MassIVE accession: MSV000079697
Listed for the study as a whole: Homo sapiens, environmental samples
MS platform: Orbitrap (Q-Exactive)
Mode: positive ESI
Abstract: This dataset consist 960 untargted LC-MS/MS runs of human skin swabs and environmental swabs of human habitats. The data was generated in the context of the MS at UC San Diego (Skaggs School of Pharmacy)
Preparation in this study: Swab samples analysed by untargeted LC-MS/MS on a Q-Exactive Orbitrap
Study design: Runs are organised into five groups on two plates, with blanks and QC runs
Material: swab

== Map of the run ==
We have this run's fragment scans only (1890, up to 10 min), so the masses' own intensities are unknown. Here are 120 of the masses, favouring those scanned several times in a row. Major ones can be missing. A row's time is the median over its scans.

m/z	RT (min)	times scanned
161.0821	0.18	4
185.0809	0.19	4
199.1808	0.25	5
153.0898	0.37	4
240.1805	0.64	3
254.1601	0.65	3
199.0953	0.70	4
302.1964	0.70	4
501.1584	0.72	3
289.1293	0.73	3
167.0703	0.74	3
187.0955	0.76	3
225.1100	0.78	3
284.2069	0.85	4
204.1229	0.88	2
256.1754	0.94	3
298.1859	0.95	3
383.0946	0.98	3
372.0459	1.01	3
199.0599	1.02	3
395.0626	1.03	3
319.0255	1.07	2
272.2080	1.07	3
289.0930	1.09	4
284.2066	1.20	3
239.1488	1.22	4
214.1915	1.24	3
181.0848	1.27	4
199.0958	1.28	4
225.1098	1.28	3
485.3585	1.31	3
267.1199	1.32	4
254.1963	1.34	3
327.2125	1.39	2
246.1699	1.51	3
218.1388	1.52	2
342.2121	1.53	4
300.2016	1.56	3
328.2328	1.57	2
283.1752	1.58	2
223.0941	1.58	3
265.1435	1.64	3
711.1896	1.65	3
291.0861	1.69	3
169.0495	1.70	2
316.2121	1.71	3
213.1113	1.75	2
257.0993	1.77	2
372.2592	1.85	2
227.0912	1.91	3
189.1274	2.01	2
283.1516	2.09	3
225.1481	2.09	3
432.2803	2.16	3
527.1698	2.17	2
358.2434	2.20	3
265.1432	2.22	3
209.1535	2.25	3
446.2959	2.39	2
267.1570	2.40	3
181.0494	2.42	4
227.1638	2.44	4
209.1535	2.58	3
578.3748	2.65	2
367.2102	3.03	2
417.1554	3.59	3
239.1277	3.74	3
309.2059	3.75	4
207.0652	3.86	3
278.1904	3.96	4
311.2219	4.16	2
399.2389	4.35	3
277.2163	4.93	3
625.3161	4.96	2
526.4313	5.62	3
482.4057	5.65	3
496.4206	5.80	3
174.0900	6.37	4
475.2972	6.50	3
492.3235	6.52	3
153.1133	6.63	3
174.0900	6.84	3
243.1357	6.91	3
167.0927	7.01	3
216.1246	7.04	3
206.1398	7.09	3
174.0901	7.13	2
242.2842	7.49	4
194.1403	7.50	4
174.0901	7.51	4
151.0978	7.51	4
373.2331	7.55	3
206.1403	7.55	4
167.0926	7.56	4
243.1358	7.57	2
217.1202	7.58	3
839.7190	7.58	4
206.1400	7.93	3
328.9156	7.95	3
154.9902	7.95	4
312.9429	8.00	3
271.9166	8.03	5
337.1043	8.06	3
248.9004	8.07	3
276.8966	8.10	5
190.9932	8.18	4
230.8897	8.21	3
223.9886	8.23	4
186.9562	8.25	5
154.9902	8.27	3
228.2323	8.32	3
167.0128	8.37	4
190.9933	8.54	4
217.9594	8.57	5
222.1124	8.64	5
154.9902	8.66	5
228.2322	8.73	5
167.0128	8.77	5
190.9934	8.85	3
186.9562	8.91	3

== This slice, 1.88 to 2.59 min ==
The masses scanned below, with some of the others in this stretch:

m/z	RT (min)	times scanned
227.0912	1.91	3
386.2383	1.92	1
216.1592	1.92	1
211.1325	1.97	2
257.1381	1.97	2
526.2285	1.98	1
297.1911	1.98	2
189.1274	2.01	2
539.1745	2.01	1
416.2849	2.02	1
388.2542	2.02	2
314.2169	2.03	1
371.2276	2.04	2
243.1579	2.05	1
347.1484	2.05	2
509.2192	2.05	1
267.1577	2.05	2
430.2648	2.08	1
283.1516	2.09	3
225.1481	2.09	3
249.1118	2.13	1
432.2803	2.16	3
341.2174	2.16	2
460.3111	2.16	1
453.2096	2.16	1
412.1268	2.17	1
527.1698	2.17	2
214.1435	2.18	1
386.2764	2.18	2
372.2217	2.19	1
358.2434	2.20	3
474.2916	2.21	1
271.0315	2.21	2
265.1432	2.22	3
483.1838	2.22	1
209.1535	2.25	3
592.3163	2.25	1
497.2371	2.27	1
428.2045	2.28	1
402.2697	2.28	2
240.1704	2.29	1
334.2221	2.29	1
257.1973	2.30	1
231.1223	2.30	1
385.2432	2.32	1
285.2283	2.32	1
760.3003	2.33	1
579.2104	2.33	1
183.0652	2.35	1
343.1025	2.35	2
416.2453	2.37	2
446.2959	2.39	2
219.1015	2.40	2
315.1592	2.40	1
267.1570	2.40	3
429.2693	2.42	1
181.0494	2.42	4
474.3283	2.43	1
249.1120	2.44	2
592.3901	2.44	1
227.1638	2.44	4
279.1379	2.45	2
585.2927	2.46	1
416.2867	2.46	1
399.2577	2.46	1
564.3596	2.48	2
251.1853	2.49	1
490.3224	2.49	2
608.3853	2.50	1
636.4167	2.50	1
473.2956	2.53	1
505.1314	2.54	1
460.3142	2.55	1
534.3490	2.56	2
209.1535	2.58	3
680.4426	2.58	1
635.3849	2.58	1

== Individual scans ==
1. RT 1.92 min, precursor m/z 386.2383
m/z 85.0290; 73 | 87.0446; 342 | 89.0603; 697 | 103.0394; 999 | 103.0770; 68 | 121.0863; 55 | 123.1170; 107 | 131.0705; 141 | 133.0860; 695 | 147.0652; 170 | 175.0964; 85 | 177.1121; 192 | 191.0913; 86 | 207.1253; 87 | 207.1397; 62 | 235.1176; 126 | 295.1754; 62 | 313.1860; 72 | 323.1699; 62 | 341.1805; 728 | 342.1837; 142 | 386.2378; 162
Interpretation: Likely formula C16H32O9 ([M+NH4]+, ion C16H36NO9+).
Candidates for C16H32O9 [M+NH4]+, with the chance of each:
CCOC(=O)COCCOCCOCCOCCOCCOCCO, p=0.14
none of these, p=0.86

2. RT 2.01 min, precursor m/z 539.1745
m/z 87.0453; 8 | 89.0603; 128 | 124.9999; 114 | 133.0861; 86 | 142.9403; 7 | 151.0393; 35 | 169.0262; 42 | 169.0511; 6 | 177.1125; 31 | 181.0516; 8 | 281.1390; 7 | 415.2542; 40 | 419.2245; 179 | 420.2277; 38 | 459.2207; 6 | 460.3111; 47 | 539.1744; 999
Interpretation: Fragments with one fitting formula: 89.0603 C4H9O2+. Commonly read as 89.0603 (polyethylene glycol unit), though other structures fit. No confident formula. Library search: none.

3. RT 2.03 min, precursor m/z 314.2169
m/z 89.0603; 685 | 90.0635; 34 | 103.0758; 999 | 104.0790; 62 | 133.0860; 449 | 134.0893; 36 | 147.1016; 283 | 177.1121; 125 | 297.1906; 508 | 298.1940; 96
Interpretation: Likely formula C13H28O7 ([M+NH4]+, ion C13H32NO7+).
Candidates for C13H28O7 [M+NH4]+, with the chance of each:
hexaethylene glycol monomethyl ether, COCCOCCOCCOCCOCCOCCO, p=0.50
none of these, p=0.50

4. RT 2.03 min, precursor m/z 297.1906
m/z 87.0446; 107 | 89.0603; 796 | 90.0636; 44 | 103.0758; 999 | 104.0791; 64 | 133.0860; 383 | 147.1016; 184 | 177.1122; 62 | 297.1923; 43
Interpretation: Appears at about the same time as scan 3, and together they fit one molecule, C13H28O7, as [M+NH4]+ there and [M+H]+ here. That would make the ion C13H29O7+.

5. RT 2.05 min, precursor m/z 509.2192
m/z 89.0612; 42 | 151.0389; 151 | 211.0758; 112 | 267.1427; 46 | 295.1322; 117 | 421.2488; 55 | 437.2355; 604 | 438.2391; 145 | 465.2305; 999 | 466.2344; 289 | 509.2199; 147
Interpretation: Mass differences fit CO2 to 465.2305. Tentative composition C20H38NaO13+.
Candidates for C20H38O13 [M+Na]+, with the chance of each:
O=C(O)C(=O)OCCOCCOCCOCCOCCOCCOCCOCCOCCO (in silico), p=0.19
none of these, p=0.81

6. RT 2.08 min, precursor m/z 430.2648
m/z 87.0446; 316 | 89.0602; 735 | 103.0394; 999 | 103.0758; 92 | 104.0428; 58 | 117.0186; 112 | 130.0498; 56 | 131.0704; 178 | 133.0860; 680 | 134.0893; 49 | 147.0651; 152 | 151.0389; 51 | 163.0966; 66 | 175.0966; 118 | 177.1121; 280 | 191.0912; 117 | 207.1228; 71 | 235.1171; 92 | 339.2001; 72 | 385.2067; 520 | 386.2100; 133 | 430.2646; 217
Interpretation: Likely formula C18H36O10 ([M+NH4]+, ion C18H40NO10+).
Candidates for C18H36O10 [M+NH4]+, with the chance of each:
CCOC(=O)COCCOCCOCCOCCOCCOCCOCCO, p=0.35
COC(=O)CCOCCOCCOCCOCCOCCOCCOCCO, p=0.13
none of these, p=0.52

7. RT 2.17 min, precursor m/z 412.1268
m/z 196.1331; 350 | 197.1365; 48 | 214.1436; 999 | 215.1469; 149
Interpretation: Formula candidates: C15H26NO10S+, score 0.42. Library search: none.

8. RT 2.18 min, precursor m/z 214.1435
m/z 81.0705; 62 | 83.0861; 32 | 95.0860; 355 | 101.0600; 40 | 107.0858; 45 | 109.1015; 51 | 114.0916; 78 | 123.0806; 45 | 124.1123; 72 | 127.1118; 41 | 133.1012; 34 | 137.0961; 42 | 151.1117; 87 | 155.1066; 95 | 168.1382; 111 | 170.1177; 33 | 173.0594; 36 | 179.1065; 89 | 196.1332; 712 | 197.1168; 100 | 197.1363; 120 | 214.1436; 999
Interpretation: Composition C11H20NO3+; not identified further.

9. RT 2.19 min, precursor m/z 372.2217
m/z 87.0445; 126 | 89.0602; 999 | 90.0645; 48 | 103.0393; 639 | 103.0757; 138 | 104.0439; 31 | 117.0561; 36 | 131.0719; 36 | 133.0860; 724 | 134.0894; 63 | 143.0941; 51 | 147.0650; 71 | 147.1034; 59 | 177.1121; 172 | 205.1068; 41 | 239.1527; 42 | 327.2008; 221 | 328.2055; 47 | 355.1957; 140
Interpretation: Likely formula C15H30O9 ([M+NH4]+, ion C15H34NO9+).
Candidates for C15H30O9 [M+NH4]+, with the chance of each:
O=C(O)CCOCCOCCOCCOCCOCCOCCO, p=0.43
COC(=O)COCCOCCOCCOCCOCCOCCO, p=0.09
none of these, p=0.48

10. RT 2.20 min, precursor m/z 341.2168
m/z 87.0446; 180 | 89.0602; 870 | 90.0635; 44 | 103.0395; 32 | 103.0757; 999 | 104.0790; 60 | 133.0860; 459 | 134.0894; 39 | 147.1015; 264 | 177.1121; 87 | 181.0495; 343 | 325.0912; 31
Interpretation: Tentatively COCCOCCOCCOCCOCCOCCOCCO (C15H32O8, [M+H]+). Likely class: Organooxygen compounds.
Candidates for C15H32O8 [M+H]+, with the chance of each:
COCCOCCOCCOCCOCCOCCOCCO, p=0.69
none of these, p=0.31

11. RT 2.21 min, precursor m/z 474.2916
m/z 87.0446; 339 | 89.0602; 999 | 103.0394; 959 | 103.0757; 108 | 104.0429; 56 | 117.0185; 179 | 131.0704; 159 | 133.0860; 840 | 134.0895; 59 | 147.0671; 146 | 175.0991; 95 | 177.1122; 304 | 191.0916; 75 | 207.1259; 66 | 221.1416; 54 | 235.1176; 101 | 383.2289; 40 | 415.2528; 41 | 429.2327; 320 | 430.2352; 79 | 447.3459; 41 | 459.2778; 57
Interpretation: Likely formula C20H40O11 ([M+NH4]+, ion C20H44NO11+).
Candidates for C20H40O11 [M+NH4]+, with the chance of each:
CCOC(=O)COCCOCCOCCOCCOCCOCCOCCOCCO (in silico), p=0.19
none of these, p=0.81

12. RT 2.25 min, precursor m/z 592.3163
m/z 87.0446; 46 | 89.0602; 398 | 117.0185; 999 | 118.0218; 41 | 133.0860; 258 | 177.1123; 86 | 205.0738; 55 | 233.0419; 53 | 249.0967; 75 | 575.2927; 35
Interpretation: Likely formula C24H46O15 ([M+NH4]+, ion C24H50NO15+).
Candidates for C24H46O15 [M+NH4]+, with the chance of each:
O=C(O)C(=O)OCCOCCOCCOCCOCCOCCOCCOCCOCCOCCOCCO (in silico), p=0.19
OCCOCCOCCOCCOCCOCCOCCOCCOCCOCCOCCOC12OC1(O)O2, p=0.04
none of these, p=0.77

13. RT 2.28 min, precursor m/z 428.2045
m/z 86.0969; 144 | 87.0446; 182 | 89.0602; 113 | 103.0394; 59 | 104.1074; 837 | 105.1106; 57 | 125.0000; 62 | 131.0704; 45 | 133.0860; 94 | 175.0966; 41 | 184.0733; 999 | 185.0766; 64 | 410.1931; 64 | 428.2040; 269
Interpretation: [M+H]+ of LPC 9:1;O2, C17H34NO9P.

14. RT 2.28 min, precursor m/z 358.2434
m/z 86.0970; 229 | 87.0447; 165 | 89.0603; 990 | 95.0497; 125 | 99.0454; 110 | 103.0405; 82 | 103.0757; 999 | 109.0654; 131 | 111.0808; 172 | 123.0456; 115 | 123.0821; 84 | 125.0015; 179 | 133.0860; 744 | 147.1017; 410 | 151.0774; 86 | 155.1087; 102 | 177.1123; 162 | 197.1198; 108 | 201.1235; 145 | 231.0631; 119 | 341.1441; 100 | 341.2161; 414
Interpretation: Elutes with scan 10, and together they fit one molecule, C15H32O8, as [M+H]+ there and [M+NH4]+ here. The ion is then C15H36NO8+.

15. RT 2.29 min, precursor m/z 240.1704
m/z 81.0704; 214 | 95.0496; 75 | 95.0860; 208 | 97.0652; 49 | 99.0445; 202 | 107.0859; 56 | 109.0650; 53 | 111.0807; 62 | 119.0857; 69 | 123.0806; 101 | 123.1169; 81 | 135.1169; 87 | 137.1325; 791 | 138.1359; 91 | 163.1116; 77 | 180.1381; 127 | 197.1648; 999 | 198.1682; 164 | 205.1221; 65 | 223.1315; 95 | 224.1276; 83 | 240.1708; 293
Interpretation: Likely formula C12H21N3O2 ([M+H]+, ion C12H22N3O2+).
Candidates, with the chance of each:
(5-isocyanato-1,3,3-trimethylcyclohexyl)methylurea, CC1(C)CC(N=C=O)CC(C)(CNC(N)=O)C1 as [M+H]+, p=0.18
[3-(isocyanatomethyl)-3,5,5-trimethylcyclohexyl]urea, CC1(C)CC(NC(N)=O)CC(C)(CN=C=O)C1 as [M+H]+, p=0.05
Isophorone diisocyanate, CC1(C)CC(N=C=O)CC(C)(CN=C=O)C1 as [M+NH4]+, p=0.04
none of these, p=0.73

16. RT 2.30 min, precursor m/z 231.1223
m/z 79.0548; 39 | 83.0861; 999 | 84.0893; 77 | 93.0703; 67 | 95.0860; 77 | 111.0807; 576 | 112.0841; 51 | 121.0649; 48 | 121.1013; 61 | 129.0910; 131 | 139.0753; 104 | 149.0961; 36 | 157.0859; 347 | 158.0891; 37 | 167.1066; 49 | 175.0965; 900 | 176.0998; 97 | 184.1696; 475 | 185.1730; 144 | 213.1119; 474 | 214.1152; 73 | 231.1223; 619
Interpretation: Likely formula C11H18O5 ([M+H]+, ion C11H19O5+).
Candidates for C11H18O5 [M+H]+, with the chance of each:
8-(oxiran-2-ylmethoxy)-8-oxooctanoic acid, O=C(O)CCCCCCC(=O)OCC1CO1, p=0.23
none of these, p=0.77

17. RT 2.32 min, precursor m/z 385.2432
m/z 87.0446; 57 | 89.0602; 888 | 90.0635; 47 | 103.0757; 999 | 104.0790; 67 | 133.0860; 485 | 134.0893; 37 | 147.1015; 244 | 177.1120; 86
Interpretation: Composition C17H37O9+; not identified further.

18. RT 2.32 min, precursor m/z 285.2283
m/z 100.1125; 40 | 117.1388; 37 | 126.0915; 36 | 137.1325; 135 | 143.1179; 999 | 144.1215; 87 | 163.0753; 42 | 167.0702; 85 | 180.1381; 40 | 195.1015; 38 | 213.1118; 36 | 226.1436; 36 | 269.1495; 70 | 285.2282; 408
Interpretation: The ion at 143.1179 would be the monomer if this is a proton-bound dimer. Fragments with one fitting formula: 137.1325 C10H17+. Formula candidates: C14H29N4O2+, score 0.13. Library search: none.

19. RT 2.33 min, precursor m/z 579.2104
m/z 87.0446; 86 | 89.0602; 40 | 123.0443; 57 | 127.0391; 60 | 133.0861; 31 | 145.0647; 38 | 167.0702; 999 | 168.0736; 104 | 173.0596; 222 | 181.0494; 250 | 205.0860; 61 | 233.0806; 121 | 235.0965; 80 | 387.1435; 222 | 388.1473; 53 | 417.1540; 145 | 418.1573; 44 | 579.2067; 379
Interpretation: Composition C28H35O13+; not identified further.
Candidates for C28H36O14 [M+H-H2O]+, with the chance of each:
COc1cc(C2OCC3(OC4OC(CO)C(O)C(O)C4O)C(c4cc(OC)c(O)c(OC)c4)OCC23)cc(OC)c1O, p=0.15
none of these, p=0.85

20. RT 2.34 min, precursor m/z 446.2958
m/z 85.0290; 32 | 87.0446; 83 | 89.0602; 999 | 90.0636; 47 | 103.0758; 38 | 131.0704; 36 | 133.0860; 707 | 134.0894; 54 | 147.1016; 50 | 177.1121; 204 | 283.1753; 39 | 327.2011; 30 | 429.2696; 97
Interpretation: Likely formula C19H40O10 ([M+NH4]+, ion C19H44NO10+).
Candidates for C19H40O10 [M+NH4]+, with the chance of each:
CC(O)COCCOCCOCCOCCOCCOCCOCCOCCO, p=0.27
CC(CO)OCCOCCOCCOCCOCCOCCOCCOCCO (in silico), p=0.09
nonaethylene glycol monomethyl ether, COCCOCCOCCOCCOCCOCCOCCOCCOCCO, p=0.07
OCCCOCCOCCOCCOCCOCCOCCOCCOCCO (in silico), p=0.04
none of these, p=0.53

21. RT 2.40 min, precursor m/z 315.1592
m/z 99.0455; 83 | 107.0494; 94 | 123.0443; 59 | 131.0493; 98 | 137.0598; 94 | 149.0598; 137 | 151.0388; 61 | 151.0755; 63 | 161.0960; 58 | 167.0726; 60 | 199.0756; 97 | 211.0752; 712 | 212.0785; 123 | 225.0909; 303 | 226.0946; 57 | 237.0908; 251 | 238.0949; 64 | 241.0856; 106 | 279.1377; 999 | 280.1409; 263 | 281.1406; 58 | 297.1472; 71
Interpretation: Composition C19H23O4+; not identified further.

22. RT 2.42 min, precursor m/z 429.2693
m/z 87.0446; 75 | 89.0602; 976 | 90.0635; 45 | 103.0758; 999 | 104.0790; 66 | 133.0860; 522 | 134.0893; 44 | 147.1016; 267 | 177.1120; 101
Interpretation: Appears at about the same time as scan 20, and the two masses fit one molecule, C19H40O10, as [M+NH4]+ there and [M+H]+ here. Likely nonaethylene glycol monomethyl ether, COCCOCCOCCOCCOCCOCCOCCOCCOCCO (C19H40O10, [M+H]+).
Candidates for C19H40O10 [M+H]+, with the chance of each:
nonaethylene glycol monomethyl ether, COCCOCCOCCOCCOCCOCCOCCOCCOCCO, p=0.76
none of these, p=0.24

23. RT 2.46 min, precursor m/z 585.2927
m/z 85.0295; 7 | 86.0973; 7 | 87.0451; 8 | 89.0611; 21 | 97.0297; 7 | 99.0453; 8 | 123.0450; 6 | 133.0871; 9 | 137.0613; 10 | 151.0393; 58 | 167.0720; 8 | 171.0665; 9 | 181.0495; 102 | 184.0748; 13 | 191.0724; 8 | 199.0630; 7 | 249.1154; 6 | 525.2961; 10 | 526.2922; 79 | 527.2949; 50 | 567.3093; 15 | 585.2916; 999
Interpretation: Fragments with one fitting formula: 123.0450 C7H7O2+, 86.0973 C5H12N+. No confident formula. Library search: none.

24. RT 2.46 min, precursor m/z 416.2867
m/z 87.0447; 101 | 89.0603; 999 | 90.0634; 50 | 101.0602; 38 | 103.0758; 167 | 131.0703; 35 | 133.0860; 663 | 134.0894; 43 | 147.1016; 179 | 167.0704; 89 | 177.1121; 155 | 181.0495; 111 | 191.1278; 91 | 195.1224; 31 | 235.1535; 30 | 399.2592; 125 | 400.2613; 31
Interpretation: Likely formula C18H38O9 ([M+NH4]+, ion C18H42NO9+).
Candidates for C18H38O9 [M+NH4]+, with the chance of each:
CC(O)COC(C)COCCOCCOCCOCCOCCOCCO (in silico), p=0.13
COCCOCCOCCOCCOCCOCCOCCOCCCO, p=0.05
COCCOCCOCCOCCOCCOCCOCCOCCOC, p=0.05
CC(CO)OCC(C)OCCOCCOCCOCCOCCOCCO (in silico), p=0.03
none of these, p=0.74

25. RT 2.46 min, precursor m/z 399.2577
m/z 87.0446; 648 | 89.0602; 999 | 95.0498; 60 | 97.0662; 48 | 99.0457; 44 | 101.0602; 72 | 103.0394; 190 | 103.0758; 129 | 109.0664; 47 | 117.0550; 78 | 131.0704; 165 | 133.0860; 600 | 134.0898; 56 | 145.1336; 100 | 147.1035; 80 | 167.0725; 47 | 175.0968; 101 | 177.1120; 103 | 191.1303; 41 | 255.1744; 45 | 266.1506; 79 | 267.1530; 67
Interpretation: Likely formula C18H38O9 ([M+H]+, ion C18H39O9+).

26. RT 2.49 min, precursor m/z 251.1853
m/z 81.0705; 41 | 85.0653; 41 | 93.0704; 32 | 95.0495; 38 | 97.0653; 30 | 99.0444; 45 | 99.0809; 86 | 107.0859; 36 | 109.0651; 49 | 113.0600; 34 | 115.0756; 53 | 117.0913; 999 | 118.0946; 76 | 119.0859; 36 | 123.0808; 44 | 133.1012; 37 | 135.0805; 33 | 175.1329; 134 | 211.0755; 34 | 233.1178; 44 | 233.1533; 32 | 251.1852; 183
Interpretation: Likely formula C12H26O5 ([M+H]+, ion C12H27O5+). Likely class: Organooxygen compounds.

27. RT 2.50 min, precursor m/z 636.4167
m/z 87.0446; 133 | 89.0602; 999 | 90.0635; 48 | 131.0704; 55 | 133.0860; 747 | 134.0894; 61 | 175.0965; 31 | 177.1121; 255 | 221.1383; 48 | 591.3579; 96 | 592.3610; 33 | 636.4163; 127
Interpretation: Likely formula C28H58O14 ([M+NH4]+, ion C28H62NO14+).
Candidates for C28H58O14 [M+NH4]+, with the chance of each:
CCOCCOCCOCCOCCOCCOCCOCCOCCOCCOCCOCCOCCOCCO, p=0.19
OCCOCCOCCOCCOCCOCCOCCCCOCCOCCOCCOCCOCCOCCO (in silico), p=0.13
none of these, p=0.68

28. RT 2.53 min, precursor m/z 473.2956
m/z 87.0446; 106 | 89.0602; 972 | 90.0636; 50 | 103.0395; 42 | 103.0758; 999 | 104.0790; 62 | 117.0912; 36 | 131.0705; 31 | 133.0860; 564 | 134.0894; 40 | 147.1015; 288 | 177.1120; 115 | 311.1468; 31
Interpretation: Composition C21H45O11+; not identified further. Likely class: Organooxygen compounds.

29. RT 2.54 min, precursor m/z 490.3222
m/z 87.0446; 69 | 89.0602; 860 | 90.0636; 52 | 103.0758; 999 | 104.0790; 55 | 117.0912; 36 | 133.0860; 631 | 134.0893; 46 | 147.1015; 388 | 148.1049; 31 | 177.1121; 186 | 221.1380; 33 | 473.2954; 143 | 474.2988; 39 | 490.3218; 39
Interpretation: Likely COCCOCCOCCOCCOCCOCCOCCOCCOCCOCCO (C21H44O11, [M+NH4]+).
Candidates for C21H44O11 [M+NH4]+, with the chance of each:
COCCOCCOCCOCCOCCOCCOCCOCCOCCOCCO, p=0.75
none of these, p=0.25

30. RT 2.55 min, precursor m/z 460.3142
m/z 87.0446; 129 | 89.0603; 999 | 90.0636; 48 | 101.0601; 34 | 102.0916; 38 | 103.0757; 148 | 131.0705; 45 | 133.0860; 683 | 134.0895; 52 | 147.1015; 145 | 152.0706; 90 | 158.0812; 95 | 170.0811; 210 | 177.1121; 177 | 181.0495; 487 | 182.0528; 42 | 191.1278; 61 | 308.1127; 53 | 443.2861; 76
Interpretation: Fragments with one fitting formula: 103.0757 C5H11O2+, 89.0603 C4H9O2+, 87.0446 C4H7O2+. Commonly read as 89.0603 (polyethylene glycol unit), though other structures fit. No confident formula. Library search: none.

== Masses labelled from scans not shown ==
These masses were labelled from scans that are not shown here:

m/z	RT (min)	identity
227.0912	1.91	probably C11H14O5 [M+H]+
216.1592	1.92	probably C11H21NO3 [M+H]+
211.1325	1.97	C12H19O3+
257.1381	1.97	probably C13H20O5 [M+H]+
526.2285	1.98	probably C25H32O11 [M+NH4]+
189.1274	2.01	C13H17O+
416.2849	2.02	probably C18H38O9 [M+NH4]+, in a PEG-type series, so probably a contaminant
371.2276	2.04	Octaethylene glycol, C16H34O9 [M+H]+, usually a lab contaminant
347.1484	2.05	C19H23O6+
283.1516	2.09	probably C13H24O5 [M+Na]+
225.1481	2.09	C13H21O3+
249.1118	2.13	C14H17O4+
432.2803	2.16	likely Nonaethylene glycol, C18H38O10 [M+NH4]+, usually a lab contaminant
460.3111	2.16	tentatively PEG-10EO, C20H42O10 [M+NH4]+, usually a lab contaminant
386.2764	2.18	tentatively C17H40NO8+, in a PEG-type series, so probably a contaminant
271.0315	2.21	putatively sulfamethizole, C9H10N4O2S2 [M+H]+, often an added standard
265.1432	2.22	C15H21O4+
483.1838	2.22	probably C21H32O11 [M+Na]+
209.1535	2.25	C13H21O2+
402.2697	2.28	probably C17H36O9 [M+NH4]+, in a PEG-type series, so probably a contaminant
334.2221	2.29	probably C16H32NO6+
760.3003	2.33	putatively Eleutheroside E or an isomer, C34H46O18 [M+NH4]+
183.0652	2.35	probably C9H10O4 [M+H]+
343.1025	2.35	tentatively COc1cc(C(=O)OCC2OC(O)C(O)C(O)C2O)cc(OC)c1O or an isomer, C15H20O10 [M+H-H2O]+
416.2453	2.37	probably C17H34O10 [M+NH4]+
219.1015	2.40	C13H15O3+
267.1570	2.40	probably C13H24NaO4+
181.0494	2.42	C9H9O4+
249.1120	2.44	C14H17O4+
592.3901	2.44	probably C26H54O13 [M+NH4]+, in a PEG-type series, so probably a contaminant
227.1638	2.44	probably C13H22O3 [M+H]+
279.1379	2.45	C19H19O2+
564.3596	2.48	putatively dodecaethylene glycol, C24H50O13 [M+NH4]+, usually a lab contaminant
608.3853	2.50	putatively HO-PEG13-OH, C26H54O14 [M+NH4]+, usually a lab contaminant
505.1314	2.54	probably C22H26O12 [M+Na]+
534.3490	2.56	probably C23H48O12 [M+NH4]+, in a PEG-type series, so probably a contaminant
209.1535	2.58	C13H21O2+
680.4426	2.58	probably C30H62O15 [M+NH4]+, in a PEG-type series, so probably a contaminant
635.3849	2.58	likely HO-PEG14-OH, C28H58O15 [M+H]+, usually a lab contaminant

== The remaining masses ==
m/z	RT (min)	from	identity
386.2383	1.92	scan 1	probably C16H32O9 [M+NH4]+
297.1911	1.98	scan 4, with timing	probably [M+H]+ of the molecule that gives 314.2169 (C13H28O7), in a PEG-type series, so probably a contaminant
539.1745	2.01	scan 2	unassigned
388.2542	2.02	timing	probably [M+NH4]+ of the molecule that gives 371.2276 (Octaethylene glycol), usually a lab contaminant
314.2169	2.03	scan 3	probably C13H28O7 [M+NH4]+, in a PEG-type series, so probably a contaminant
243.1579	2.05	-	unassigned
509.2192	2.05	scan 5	tentatively C20H38NaO13+
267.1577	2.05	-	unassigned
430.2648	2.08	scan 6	probably C18H36O10 [M+NH4]+
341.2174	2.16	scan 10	tentatively COCCOCCOCCOCCOCCOCCOCCO, C15H32O8 [M+H]+, usually a lab contaminant
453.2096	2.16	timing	probably [M+K]+ of the molecule that gives 432.2803 (likely Nonaethylene glycol), usually a lab contaminant
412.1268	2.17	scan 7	unassigned
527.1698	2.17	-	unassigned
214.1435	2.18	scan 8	C11H20NO3+
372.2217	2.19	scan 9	probably C15H30O9 [M+NH4]+
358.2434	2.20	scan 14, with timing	probably [M+NH4]+ of the molecule that gives 341.2174 (tentatively COCCOCCOCCOCCOCCOCCOCCO), usually a lab contaminant
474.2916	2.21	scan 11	probably C20H40O11 [M+NH4]+
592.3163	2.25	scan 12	probably C24H46O15 [M+NH4]+
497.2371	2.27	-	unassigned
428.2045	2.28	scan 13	LPC 9:1;O2, C17H34NO9P [M+H]+
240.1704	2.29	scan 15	probably C12H21N3O2 [M+H]+
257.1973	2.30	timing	probably [M+NH4]+ of the molecule that gives 240.1704 (C12H21N3O2)
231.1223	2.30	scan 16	probably C11H18O5 [M+H]+
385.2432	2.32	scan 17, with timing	probably [M+H]+ of the molecule that gives 402.2697 (C17H36O9), in a PEG-type series, so probably a contaminant
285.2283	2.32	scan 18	unassigned
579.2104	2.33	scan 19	C28H35O13+
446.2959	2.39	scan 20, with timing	probably [M+NH4]+ of the molecule that gives 429.2693 (likely nonaethylene glycol monomethyl ether), usually a lab contaminant
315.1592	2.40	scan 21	C19H23O4+
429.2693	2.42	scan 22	likely nonaethylene glycol monomethyl ether, C19H40O10 [M+H]+, usually a lab contaminant
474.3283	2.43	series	likely a PEG-type polymer or detergent, in a series with steps of C2H4O
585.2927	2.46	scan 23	unassigned
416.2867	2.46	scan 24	probably C18H38O9 [M+NH4]+
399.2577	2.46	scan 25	probably C18H38O9 [M+H]+
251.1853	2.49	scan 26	probably C12H26O5 [M+H]+
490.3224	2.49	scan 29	likely COCCOCCOCCOCCOCCOCCOCCOCCOCCOCCO, C21H44O11 [M+NH4]+, usually a lab contaminant
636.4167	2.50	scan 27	probably C28H58O14 [M+NH4]+, in a PEG-type series, so probably a contaminant
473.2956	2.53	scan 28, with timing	probably [M+H]+ of the molecule that gives 490.3224 (likely COCCOCCOCCOCCOCCOCCOCCOCCOCCOCCO), usually a lab contaminant
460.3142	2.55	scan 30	unassigned

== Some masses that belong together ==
- At 2.03 min, 2 masses probably come from one molecule, C13H28O7, in a PEG-type series, so probably a contaminant: 314.2169 [M+NH4]+ and 297.1911 [M+H]+.
- At 2.04 min, 2 masses probably come from one molecule, Octaethylene glycol (C16H34O9), usually a lab contaminant: 371.2276 [M+H]+ and 388.2542 [M+NH4]+.
- At 2.16 min, 2 masses probably come from one molecule, likely Nonaethylene glycol (C18H38O10), usually a lab contaminant: 432.2803 [M+NH4]+ and 453.2096 [M+K]+.
- At 2.16 min, 2 masses probably come from one molecule, tentatively COCCOCCOCCOCCOCCOCCOCCO (C15H32O8), usually a lab contaminant: 341.2174 [M+H]+ and 358.2434 [M+NH4]+.
- At 2.28 min, 2 masses probably come from one molecule, C17H36O9, in a PEG-type series, so probably a contaminant: 402.2697 [M+NH4]+ and 385.2432 [M+H]+.
- At 2.29 min, 2 masses probably come from one molecule, C12H21N3O2: 240.1704 [M+H]+ and 257.1973 [M+NH4]+.
- At 2.42 min, 2 masses probably come from one molecule, likely nonaethylene glycol monomethyl ether (C19H40O10), usually a lab contaminant: 429.2693 [M+H]+ and 446.2959 [M+NH4]+.
- At 2.49 min, 2 masses probably come from one molecule, likely COCCOCCOCCOCCOCCOCCOCCOCCOCCOCCO (C21H44O11), usually a lab contaminant: 490.3224 [M+NH4]+ and 473.2956 [M+H]+.